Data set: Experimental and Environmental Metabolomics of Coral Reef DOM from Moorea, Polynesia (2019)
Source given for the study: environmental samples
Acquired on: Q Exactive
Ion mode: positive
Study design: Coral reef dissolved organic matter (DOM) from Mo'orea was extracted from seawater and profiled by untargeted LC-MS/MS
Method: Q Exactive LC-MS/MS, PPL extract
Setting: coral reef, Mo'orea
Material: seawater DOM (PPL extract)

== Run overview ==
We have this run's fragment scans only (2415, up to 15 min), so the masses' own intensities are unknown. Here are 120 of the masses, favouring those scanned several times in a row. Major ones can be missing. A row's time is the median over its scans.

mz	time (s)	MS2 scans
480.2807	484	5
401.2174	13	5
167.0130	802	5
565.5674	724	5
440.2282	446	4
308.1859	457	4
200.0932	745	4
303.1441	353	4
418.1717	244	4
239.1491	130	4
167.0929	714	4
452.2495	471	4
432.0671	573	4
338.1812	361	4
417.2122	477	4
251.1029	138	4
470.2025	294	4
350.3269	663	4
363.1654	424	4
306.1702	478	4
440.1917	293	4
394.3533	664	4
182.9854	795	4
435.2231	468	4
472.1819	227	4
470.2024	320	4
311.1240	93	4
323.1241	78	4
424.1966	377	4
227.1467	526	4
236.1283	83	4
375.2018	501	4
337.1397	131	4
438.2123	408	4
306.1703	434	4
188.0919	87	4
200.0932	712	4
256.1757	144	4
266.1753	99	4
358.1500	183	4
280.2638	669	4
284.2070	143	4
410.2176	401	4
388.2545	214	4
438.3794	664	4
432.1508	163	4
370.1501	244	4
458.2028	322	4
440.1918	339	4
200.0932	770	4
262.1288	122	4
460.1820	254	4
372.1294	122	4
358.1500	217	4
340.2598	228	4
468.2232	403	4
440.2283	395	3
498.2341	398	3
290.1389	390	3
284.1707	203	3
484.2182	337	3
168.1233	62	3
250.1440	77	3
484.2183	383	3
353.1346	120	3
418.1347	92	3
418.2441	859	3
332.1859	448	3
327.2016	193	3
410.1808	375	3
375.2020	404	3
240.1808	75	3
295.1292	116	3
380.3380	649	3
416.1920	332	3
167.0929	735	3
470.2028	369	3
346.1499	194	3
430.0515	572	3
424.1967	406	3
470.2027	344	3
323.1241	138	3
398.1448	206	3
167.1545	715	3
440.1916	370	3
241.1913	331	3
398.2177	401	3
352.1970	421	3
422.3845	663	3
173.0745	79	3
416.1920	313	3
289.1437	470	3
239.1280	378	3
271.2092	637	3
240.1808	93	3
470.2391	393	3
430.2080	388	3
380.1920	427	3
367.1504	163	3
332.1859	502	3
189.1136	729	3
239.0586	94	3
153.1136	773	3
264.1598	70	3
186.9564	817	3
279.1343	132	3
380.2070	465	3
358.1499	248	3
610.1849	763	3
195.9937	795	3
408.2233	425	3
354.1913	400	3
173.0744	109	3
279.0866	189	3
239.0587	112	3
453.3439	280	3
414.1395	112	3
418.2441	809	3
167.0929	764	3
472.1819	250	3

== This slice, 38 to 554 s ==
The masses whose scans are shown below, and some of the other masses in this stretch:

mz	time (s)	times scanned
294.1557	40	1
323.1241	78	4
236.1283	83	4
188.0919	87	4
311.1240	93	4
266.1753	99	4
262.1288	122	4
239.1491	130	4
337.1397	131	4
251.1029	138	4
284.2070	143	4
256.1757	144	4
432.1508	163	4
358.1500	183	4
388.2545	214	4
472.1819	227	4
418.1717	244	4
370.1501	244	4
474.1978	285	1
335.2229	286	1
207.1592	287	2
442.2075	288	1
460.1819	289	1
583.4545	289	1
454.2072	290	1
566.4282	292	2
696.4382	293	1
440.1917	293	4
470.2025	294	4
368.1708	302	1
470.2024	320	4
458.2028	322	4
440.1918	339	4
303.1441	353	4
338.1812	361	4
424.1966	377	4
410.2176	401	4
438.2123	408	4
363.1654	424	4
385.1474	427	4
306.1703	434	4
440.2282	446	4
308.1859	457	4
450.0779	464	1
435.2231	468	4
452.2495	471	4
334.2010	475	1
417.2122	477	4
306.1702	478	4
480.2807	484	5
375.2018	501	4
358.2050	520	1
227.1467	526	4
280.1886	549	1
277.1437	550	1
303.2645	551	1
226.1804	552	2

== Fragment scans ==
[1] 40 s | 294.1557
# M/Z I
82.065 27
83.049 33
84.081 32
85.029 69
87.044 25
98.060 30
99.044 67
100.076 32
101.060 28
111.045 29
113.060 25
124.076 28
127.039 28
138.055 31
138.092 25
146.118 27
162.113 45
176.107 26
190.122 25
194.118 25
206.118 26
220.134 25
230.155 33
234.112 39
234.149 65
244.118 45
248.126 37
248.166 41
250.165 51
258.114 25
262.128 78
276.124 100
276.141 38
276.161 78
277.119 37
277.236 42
Ion C12H24NO7+, likely [M+H]+ of C12H23NO7; structure open. A better scan would help confirm this. Confidence 0.91.
Fragment ions: m/z 262.128 C11H20NO6+ (loss of CH4O) | m/z 250.165 C11H24NO5+ (loss of CO2) | m/z 244.118 C11H18NO5+ | m/z 194.118 C11H16NO2+ | m/z 176.107 C11H14NO+ | m/z 162.113 C7H16NO3+ (loss of C5H8O4) | m/z 146.118 C7H16NO2+ (loss of C5H8O5) | m/z 138.092 C8H12NO+ | m/z 138.055 C7H8NO2+ | m/z 127.039 C6H7O3+ | m/z 124.076 C7H10NO+ | m/z 113.060 C6H9O2+ (loss of C6H15NO5) | m/z 111.045 C6H7O2+ | m/z 101.060 C5H9O2+ (loss of C7H15NO5) | m/z 100.076 C5H10NO+ (loss of C7H14O6) | m/z 99.044 C5H7O2+ (loss of C7H17NO5) | m/z 98.060 C5H8NO+ (loss of C7H16O6) | m/z 87.044 C4H7O2+ | m/z 85.029 C4H5O2+ | m/z 84.081 C5H10N+ | m/z 83.049 C5H7O+ | m/z 82.065 C5H8N+

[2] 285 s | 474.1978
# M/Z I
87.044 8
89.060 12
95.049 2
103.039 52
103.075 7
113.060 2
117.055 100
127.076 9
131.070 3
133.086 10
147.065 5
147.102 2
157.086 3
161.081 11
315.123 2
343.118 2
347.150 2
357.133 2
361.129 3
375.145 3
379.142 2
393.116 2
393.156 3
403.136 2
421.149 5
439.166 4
Best ion formula, uncertain: C21H32NO11+. Confidence 0.56.
Fragment ions: m/z 161.081 C7H13O4+ | m/z 147.065 C6H11O4+ | m/z 133.086 C6H13O3+ | m/z 127.076 C7H11O2+ | m/z 117.055 C5H9O3+ | m/z 103.075 C5H11O2+ | m/z 103.039 C4H7O3+ | m/z 89.060 C4H9O2+ | m/z 87.044 C4H7O2+

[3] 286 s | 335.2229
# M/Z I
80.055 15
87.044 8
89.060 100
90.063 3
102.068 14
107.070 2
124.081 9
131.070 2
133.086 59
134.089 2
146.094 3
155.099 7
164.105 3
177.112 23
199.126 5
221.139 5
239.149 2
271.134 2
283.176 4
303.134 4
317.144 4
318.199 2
Ion C20H31O4+, likely [M+H]+ of C20H30O4; structure open. Confidence 0.78.
Fragment ions: m/z 87.044 C4H7O2+
Chance of each structure for C20H30O4 [M+H]+: Prostaglandin J2, CCCCCC(O)C=CC1C(=O)C=CC1CC=CCCCC(=O)O: 0.28 | not listed: 0.72

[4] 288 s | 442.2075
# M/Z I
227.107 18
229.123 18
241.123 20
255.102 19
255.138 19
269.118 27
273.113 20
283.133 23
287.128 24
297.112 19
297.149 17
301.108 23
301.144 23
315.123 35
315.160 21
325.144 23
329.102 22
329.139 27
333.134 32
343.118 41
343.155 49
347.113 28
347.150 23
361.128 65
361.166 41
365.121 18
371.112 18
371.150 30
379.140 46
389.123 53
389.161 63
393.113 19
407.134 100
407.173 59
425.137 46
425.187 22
Ion C21H32NO9+, likely [M+NH4]+ of C21H28O9; structure open. Confidence 0.92.
Fragment ions: m/z 389.161 C21H25O7+ (loss of 2 H2O + NH3) | m/z 379.140 C19H23O8+ | m/z 371.150 C21H23O6+ | m/z 361.128 C19H21O7+ | m/z 347.150 C19H23O6+ | m/z 347.113 C18H19O7+ | m/z 343.155 C20H23O5+ | m/z 343.118 C19H19O6+ | m/z 333.134 C18H21O6+ | m/z 329.139 C19H21O5+ | m/z 329.102 C18H17O6+ | m/z 325.144 C20H21O4+ | m/z 315.160 C19H23O4+ | m/z 315.123 C18H19O5+ | m/z 301.144 C18H21O4+ | m/z 297.149 C19H21O3+ | m/z 297.112 C18H17O4+ | m/z 283.133 C18H19O3+ | m/z 241.123 C16H17O2+ | m/z 229.123 C15H17O2+ | m/z 227.107 C15H15O2+

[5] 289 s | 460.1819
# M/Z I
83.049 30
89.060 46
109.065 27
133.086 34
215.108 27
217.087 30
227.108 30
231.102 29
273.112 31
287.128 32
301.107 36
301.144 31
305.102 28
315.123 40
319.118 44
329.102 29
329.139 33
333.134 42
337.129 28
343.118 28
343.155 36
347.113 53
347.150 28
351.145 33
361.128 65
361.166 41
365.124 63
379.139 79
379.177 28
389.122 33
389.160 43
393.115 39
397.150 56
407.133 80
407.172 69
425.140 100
Ion C20H30NO11+, likely [M+NH4]+ of C20H26O11; structure open. Confidence 0.78.
Fragment ions: m/z 407.133 C20H23O9+ (loss of 2 H2O + NH3) | m/z 397.150 C19H25O9+ (loss of CH5NO2) | m/z 379.139 C19H23O8+ | m/z 365.124 C18H21O8+ | m/z 361.128 C19H21O7+ | m/z 351.145 C18H23O7+ (loss of C2H7NO4) | m/z 347.150 C19H23O6+ | m/z 347.113 C18H19O7+ | m/z 343.118 C19H19O6+ | m/z 337.129 C17H21O7+ (loss of C3H9NO4) | m/z 333.134 C18H21O6+ | m/z 329.139 C19H21O5+ | m/z 329.102 C18H17O6+ | m/z 319.118 C17H19O6+ | m/z 315.123 C18H19O5+ | m/z 301.144 C18H21O4+ | m/z 301.107 C17H17O5+ | m/z 287.128 C17H19O4+ | m/z 231.102 C14H15O3+ | m/z 227.108 C15H15O2+ | m/z 217.087 C13H13O3+ | m/z 215.108 C14H15O2+ | m/z 133.086 C6H13O3+ | m/z 109.065 C7H9O+ | m/z 89.060 C4H9O2+ | m/z 83.049 C5H7O+

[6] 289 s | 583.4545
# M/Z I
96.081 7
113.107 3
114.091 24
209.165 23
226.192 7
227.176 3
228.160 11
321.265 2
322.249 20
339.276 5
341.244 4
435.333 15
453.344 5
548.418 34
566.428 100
Ion C30H59N6O5+, likely [M+NH4]+ of C30H55N5O5; structure open. Confidence 0.73.
Fragment ions: m/z 566.428 C30H56N5O5+ (loss of NH3) | m/z 548.418 C30H54N5O4+ (loss of H2O + NH3) | m/z 453.344 C24H45N4O4+ (loss of C6H14N2O) | m/z 435.333 C24H43N4O3+ (loss of C6H16N2O2) | m/z 341.244 C18H33N2O4+ | m/z 339.276 C18H35N4O2+ | m/z 322.249 C18H32N3O2+ | m/z 228.160 C12H22NO3+ | m/z 226.192 C12H24N3O+ | m/z 209.165 C12H21N2O+ | m/z 114.091 C6H12NO+ | m/z 96.081 C6H10N+
Chance of each structure for C30H55N5O5 [M+NH4]+: O=C1CCCCCNC(=O)CCCCCNC(=O)CCCCCNC(=O)CCCCCNC(=O)CCCCCN1: 0.49 | not listed: 0.51

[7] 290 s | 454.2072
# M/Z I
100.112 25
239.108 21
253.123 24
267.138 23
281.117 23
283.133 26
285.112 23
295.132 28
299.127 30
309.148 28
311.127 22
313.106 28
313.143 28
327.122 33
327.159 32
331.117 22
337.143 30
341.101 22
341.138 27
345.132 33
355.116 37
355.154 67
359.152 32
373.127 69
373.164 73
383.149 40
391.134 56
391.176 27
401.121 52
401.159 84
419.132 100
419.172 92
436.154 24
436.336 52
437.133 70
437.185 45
Best ion formula, uncertain: C22H32NO9+. This ion alone may not settle the call.

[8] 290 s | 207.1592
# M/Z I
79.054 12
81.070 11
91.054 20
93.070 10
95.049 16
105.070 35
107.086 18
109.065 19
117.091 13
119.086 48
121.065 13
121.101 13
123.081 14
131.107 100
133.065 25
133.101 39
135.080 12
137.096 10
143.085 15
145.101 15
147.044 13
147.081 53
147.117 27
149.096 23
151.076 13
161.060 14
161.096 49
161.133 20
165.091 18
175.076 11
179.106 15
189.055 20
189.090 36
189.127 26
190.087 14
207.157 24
Ion C10H23O4+, likely [M+H]+ of C10H22O4; structure open.

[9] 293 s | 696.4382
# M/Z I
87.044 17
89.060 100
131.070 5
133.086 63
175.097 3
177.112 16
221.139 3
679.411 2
Likely HO-PEG15-OH, OCCOCCOCCOCCOCCOCCOCCOCCOCCOCCOCCOCCOCCOCCOCCO (C30H62O16, [M+NH4]+). Confidence 0.89.
Fragment ions: m/z 177.112 C8H17O4+ (piece *CCOCCOCCOCCO) | m/z 133.086 C6H13O3+ (piece *CCOCCOCCO) | m/z 131.070 C6H11O3+ | m/z 89.060 C4H9O2+ (piece *CCOCCO) | m/z 87.044 C4H7O2+
Chance of each structure for C30H62O16 [M+NH4]+: HO-PEG15-OH, OCCOCCOCCOCCOCCOCCOCCOCCOCCOCCOCCOCCOCCOCCOCCO: 0.89 | not listed: 0.11

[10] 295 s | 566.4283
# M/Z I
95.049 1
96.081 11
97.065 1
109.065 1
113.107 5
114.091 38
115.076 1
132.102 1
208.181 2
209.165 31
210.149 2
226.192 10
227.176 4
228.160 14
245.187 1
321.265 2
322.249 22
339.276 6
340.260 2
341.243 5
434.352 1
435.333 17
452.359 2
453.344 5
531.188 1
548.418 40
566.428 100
Comes out with scan 6, and together they fit one molecule, C30H55N5O5, as [M+NH4]+ there and [M+H]+ here. Tentatively O=C1CCCCCNC(=O)CCCCCNC(=O)CCCCCNC(=O)CCCCCNC(=O)CCCCCN1 (C30H55N5O5, [M+H]+). Confidence 0.58.
Fragment ions: m/z 566.428 precursor | m/z 548.418 C30H54N5O4+ (loss of H2O) | m/z 453.344 C24H45N4O4+ (loss of C6H11NO) | m/z 435.333 C24H43N4O3+ (loss of C6H13NO2) | m/z 341.243 C18H33N2O4+ | m/z 340.260 C18H34N3O3+ | m/z 339.276 C18H35N4O2+ | m/z 322.249 C18H32N3O2+ | m/z 321.265 C18H33N4O+ | m/z 228.160 C12H22NO3+ | m/z 227.176 C12H23N2O2+ | m/z 226.192 C12H24N3O+ | m/z 210.149 C12H20NO2+ | m/z 209.165 C12H21N2O+ | m/z 208.181 C12H22N3+ | m/z 114.091 C6H12NO+ | m/z 113.107 C6H13N2+ | m/z 96.081 C6H10N+
Chance of each structure for C30H55N5O5 [M+H]+: O=C1CCCCCNC(=O)CCCCCNC(=O)CCCCCNC(=O)CCCCCNC(=O)CCCCCN1: 0.58 | not listed: 0.42

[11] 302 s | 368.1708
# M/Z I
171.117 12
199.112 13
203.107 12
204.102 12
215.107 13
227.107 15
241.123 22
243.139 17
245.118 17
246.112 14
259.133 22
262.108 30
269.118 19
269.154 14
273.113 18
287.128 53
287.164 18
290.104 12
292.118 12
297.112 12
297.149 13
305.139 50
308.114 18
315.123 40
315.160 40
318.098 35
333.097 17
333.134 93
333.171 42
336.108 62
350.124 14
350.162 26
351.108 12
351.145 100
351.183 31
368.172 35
Ion formula C18H26NO7+; adduct and structure open. Confidence 1.00.
Fragment ions: m/z 368.172 precursor | m/z 351.145 C18H23O7+ (loss of NH3) | m/z 333.134 C18H21O6+ (loss of H2O + NH3) | m/z 315.123 C18H19O5+ (loss of 2 H2O + NH3) | m/z 308.114 C15H18NO6+ (loss of C3H8O) | m/z 305.139 C17H21O5+ (loss of CH5NO2) | m/z 297.112 C18H17O4+ | m/z 292.118 C15H18NO5+ (loss of C3H8O2) | m/z 287.128 C17H19O4+ | m/z 273.113 C16H17O4+ | m/z 269.118 C17H17O3+ | m/z 262.108 C14H16NO4+ (loss of C4H10O3) | m/z 259.133 C16H19O3+ (loss of C2H7NO4) | m/z 246.112 C14H16NO3+ (loss of C4H10O4) | m/z 245.118 C15H17O3+ (loss of C3H9NO4) | m/z 243.139 C16H19O2+ (loss of C2H7NO5) | m/z 241.123 C16H17O2+ | m/z 227.107 C15H15O2+ | m/z 215.107 C14H15O2+ (loss of C4H11NO5) | m/z 204.102 C12H14NO2+ (loss of C6H12O5) | m/z 203.107 C13H15O2+ (loss of C5H11NO5) | m/z 199.112 C14H15O+ (loss of C4H11NO6) | m/z 171.117 C13H15+ (loss of C5H11NO7)

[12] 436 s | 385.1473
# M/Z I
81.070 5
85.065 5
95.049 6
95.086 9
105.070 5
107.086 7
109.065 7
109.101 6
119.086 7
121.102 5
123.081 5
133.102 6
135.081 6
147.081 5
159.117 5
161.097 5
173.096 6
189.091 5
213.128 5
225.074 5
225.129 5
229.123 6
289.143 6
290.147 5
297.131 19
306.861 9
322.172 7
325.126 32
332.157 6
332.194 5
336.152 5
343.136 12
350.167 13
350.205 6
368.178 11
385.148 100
Best ion formula, uncertain: C16H26NaO9+. Confidence 0.53.
Fragment ions: m/z 385.148 precursor | m/z 343.136 C14H24NaO8+ (loss of C2H2O) | m/z 325.126 C14H22NaO7+ (loss of C2H4O2) | m/z 297.131 C13H22NaO6+ (loss of C3H4O3) | m/z 229.123 C15H17O2+ | m/z 225.074 C9H14NaO5+ (loss of C7H12O4) | m/z 213.128 C15H17O+ | m/z 189.091 C12H13O2+ | m/z 173.096 C12H13O+ | m/z 161.097 C11H13O+ | m/z 159.117 C12H15+ | m/z 147.081 C10H11O+ | m/z 135.081 C9H11O+ | m/z 133.102 C10H13+ | m/z 123.081 C8H11O+ | m/z 121.102 C9H13+ | m/z 119.086 C9H11+ | m/z 109.101 C8H13+ | m/z 109.065 C7H9O+ | m/z 107.086 C8H11+ | m/z 105.070 C8H9+ | m/z 95.086 C7H11+ | m/z 95.049 C6H7O+ | m/z 85.065 C5H9O+ | m/z 81.070 C6H9+

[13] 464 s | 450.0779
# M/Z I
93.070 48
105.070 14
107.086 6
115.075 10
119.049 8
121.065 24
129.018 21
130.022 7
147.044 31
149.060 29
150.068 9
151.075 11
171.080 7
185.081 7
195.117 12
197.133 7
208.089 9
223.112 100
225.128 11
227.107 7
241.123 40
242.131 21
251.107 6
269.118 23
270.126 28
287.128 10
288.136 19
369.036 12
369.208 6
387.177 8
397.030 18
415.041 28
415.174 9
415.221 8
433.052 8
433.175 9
Precursor loses H2O + NH3 to 415.041. Fragments with one fitting formula: 129.018 C5H5O4+, 121.065 C8H9O+, 115.075 C6H11O2+, 107.086 C8H11+, 105.070 C8H9+, 93.070 C7H9+. Formula candidates: C21H21ClNO6S+ 0.18.

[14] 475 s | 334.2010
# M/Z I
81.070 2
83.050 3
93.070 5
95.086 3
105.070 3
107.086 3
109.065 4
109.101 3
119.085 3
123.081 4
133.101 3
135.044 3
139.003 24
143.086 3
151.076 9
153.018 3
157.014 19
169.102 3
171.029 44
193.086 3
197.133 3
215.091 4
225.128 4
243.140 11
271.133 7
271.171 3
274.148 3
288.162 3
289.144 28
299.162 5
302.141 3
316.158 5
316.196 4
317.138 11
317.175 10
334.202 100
Ion formula C19H28NO4+; adduct and structure open. A better scan would help confirm this.

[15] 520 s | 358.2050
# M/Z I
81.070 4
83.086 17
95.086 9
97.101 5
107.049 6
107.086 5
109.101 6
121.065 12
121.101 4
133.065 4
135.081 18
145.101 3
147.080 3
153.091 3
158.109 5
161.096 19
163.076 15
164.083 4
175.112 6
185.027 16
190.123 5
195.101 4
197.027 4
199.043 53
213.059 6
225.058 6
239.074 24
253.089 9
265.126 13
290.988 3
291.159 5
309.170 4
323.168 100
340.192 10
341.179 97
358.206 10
Ion C18H32NO4S+, likely [M+NH4]+ of C18H28O4S; structure open. Confidence 0.89.
Fragment ions: m/z 358.206 precursor | m/z 341.179 C18H29O4S+ (loss of NH3) | m/z 323.168 C18H27O3S+ (loss of H2O + NH3) | m/z 265.126 C15H21O2S+ | m/z 213.059 C10H13O3S+ (loss of C8H19NO) | m/z 199.043 C9H11O3S+ (loss of C9H21NO) | m/z 195.101 C11H15O3+ (loss of C7H17NOS) | m/z 190.123 C12H16NO+ | m/z 185.027 C8H9O3S+ (loss of C10H23NO) | m/z 175.112 C12H15O+ | m/z 163.076 C10H11O2+ | m/z 161.096 C11H13O+ | m/z 135.081 C9H11O+ | m/z 121.065 C8H9O+ | m/z 109.101 C8H13+ | m/z 107.086 C8H11+ | m/z 107.049 C7H7O+ | m/z 97.101 C7H13+ | m/z 95.086 C7H11+ | m/z 83.086 C6H11+

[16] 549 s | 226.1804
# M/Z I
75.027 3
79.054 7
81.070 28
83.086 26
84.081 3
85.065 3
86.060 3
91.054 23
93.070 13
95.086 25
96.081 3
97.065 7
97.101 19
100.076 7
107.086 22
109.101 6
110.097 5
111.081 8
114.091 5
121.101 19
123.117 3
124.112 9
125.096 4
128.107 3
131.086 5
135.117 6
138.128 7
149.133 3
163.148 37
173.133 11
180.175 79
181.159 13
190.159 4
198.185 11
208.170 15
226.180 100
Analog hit: Brassylic acid | O=C(O)CCCCCCCCCCCC(=O)O | [M+H-H2O]+ | delta -0.9840 | +HN -O. Ion formula C13H24NO2+. Reads as O replaced by NH (such as acid to amide). The formula is firmer than the structure.
Fragment ions: m/z 226.180 precursor | m/z 208.170 C13H22NO+ (loss of H2O) | m/z 190.159 C13H20N+ (loss of 2 H2O) | m/z 181.159 C12H21O+ (loss of CH3NO) | m/z 180.175 C12H22N+ (loss of CH2O2) | m/z 173.133 C13H17+ (loss of 2 H2O + NH3) | m/z 163.148 C12H19+ (loss of CH5NO2) | m/z 149.133 C11H17+ (loss of C2H7NO2) | m/z 138.128 C9H16N+ (loss of C4H8O2) | m/z 135.117 C10H15+ (loss of C3H9NO2) | m/z 131.086 C10H11+ | m/z 128.107 C7H14NO+ (loss of C6H10O) | m/z 125.096 C8H13O+ (loss of C5H11NO) | m/z 124.112 C8H14N+ (loss of C5H10O2) | m/z 123.117 C9H15+ (loss of C4H9NO2) | m/z 121.101 C9H13+ (loss of C4H11NO2) | m/z 114.091 C6H12NO+ (loss of C7H12O) | m/z 111.081 C7H11O+ (loss of C6H13NO) | m/z 110.097 C7H12N+ (loss of C6H12O2) | m/z 109.101 C8H13+ (loss of C5H11NO2) | m/z 107.086 C8H11+ (loss of C5H13NO2) | m/z 100.076 C5H10NO+ (loss of C8H14O) | m/z 97.101 C7H13+ (loss of C6H11NO2) | m/z 97.065 C6H9O+ (loss of C7H15NO) | m/z 96.081 C6H10N+ (loss of C7H14O2) | m/z 95.086 C7H11+ (loss of C6H13NO2) | m/z 93.070 C7H9+ (loss of C6H15NO2) | m/z 91.054 C7H7+ | m/z 85.065 C5H9O+ (loss of C8H15NO) | m/z 84.081 C5H10N+ (loss of C8H14O2) | m/z 83.086 C6H11+ (loss of C7H13NO2) | m/z 81.070 C6H9+ (loss of C7H15NO2) | m/z 79.054 C6H7+ (loss of C7H17NO2)

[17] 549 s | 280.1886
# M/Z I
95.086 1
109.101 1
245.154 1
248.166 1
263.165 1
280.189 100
Ion formula C14H27NNaO3+; adduct and structure open. This ion alone may not settle the call.

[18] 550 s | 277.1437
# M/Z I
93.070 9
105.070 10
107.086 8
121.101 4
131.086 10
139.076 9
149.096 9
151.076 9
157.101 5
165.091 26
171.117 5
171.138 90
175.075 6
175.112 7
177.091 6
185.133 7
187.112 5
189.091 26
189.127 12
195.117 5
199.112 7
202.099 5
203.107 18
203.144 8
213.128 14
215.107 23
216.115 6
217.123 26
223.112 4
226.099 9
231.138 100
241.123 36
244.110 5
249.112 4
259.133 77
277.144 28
Ion formula C16H21O4+; adduct and structure open. Confidence 1.00.
Fragment ions: m/z 277.144 precursor | m/z 259.133 C16H19O3+ (loss of H2O) | m/z 249.112 C14H17O4+ (loss of C2H4) | m/z 241.123 C16H17O2+ (loss of 2 H2O) | m/z 231.138 C15H19O2+ (loss of CH2O2) | m/z 223.112 C16H15O+ (loss of 3 H2O) | m/z 217.123 C14H17O2+ (loss of C2H4O2) | m/z 215.107 C14H15O2+ (loss of C2H6O2) | m/z 213.128 C15H17O+ (loss of CH2O2 + H2O) | m/z 203.144 C14H19O+ (loss of C2H2O3) | m/z 203.107 C13H15O2+ (loss of C3H6O2) | m/z 199.112 C14H15O+ (loss of C2H6O3) | m/z 195.117 C15H15+ | m/z 189.127 C13H17O+ (loss of C3H4O3) | m/z 189.091 C12H13O2+ (loss of C4H8O2) | m/z 187.112 C13H15O+ (loss of C3H6O3) | m/z 185.133 C14H17+ (loss of C2H4O4) | m/z 177.091 C11H13O2+ (loss of C5H8O2) | m/z 175.112 C12H15O+ (loss of C4H6O3) | m/z 175.075 C11H11O2+ (loss of C5H10O2) | m/z 171.117 C13H15+ (loss of C3H6O4) | m/z 165.091 C10H13O2+ (loss of C6H8O2) | m/z 157.101 C12H13+ (loss of C4H8O4) | m/z 151.076 C9H11O2+ (loss of C7H10O2) | m/z 149.096 C10H13O+ (loss of C6H8O3) | m/z 139.076 C8H11O2+ (loss of C8H10O2) | m/z 131.086 C10H11+ (loss of C6H10O4) | m/z 121.101 C9H13+ (loss of C7H8O4) | m/z 107.086 C8H11+ (loss of C8H10O4) | m/z 105.070 C8H9+ (loss of C8H12O4) | m/z 93.070 C7H9+ (loss of C9H12O4)

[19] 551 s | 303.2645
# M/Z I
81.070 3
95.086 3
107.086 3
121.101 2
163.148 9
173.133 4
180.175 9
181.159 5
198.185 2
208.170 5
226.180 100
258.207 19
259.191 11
Best ion formula, uncertain: C16H35N2O3+. Confidence 0.60.
Fragment ions: m/z 258.207 C14H28NO3+ (loss of C2H7N) | m/z 226.180 C13H24NO2+ | m/z 208.170 C13H22NO+ | m/z 163.148 C12H19+

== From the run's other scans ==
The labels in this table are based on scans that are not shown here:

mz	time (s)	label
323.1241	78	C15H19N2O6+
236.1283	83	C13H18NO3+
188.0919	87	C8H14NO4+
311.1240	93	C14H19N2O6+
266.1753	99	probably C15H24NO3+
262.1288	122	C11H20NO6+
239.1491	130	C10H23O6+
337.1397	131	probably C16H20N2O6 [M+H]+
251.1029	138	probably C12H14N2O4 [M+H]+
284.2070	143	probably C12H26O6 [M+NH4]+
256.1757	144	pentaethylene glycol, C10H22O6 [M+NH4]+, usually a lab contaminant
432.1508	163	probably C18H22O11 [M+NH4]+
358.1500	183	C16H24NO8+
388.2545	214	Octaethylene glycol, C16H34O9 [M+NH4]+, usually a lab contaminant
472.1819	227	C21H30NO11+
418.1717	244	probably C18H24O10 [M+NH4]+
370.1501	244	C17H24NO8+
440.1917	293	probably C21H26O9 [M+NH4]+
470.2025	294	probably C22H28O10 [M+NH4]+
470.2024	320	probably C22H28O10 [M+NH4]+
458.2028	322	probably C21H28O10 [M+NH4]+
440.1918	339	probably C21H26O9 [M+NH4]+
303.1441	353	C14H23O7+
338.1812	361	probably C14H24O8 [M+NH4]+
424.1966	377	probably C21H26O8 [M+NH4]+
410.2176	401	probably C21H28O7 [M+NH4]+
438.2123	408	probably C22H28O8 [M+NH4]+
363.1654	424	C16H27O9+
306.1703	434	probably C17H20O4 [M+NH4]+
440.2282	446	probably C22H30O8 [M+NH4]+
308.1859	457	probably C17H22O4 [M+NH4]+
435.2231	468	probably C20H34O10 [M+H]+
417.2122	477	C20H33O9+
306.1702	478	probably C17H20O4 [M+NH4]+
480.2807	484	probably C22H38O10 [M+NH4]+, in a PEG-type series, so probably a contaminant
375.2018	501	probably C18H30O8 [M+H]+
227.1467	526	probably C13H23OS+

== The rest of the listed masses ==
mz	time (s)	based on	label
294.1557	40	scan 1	probably C12H23NO7 [M+H]+
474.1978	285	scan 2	tentatively C21H32NO11+
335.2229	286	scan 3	probably C20H30O4 [M+H]+
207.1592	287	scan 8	probably C10H22O4 [M+H]+
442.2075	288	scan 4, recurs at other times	probably C21H28O9 [M+NH4]+ (perhaps background, or a peak's tail)
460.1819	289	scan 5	probably C20H26O11 [M+NH4]+
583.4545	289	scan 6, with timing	probably [M+NH4]+ of the molecule that gives 566.4282 (C30H55N5O5), usually a lab contaminant
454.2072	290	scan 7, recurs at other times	tentatively C22H32NO9+ (perhaps background, or a peak's tail)
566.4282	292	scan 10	tentatively O=C1CCCCCNC(=O)CCCCCNC(=O)CCCCCNC(=O)CCCCCNC(=O)CCCCCN1, C30H55N5O5 [M+H]+, usually a lab contaminant
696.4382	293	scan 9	likely HO-PEG15-OH, C30H62O16 [M+NH4]+, usually a lab contaminant
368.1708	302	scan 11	C18H26NO7+
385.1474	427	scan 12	tentatively C16H26NaO9+
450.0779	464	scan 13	unknown
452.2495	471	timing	probably [M+NH4]+ of the molecule that gives 435.2231 (C20H34O10)
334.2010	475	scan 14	probably C19H28NO4+
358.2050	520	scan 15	probably C18H28O4S [M+NH4]+
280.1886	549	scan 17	probably C14H27NNaO3+
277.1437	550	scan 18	C16H21O4+
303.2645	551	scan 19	tentatively C16H35N2O3+
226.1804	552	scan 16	C13H24NO2+

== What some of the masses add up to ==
- At 292 s, 2 masses probably come from one molecule, tentatively O=C1CCCCCNC(=O)CCCCCNC(=O)CCCCCNC(=O)CCCCCNC(=O)CCCCCN1 (C30H55N5O5), usually a lab contaminant: 566.4282 [M+H]+ and 583.4545 [M+NH4]+.
- At 468 s, 2 masses probably come from one molecule, C20H34O10: 435.2231 [M+H]+ and 452.2495 [M+NH4]+.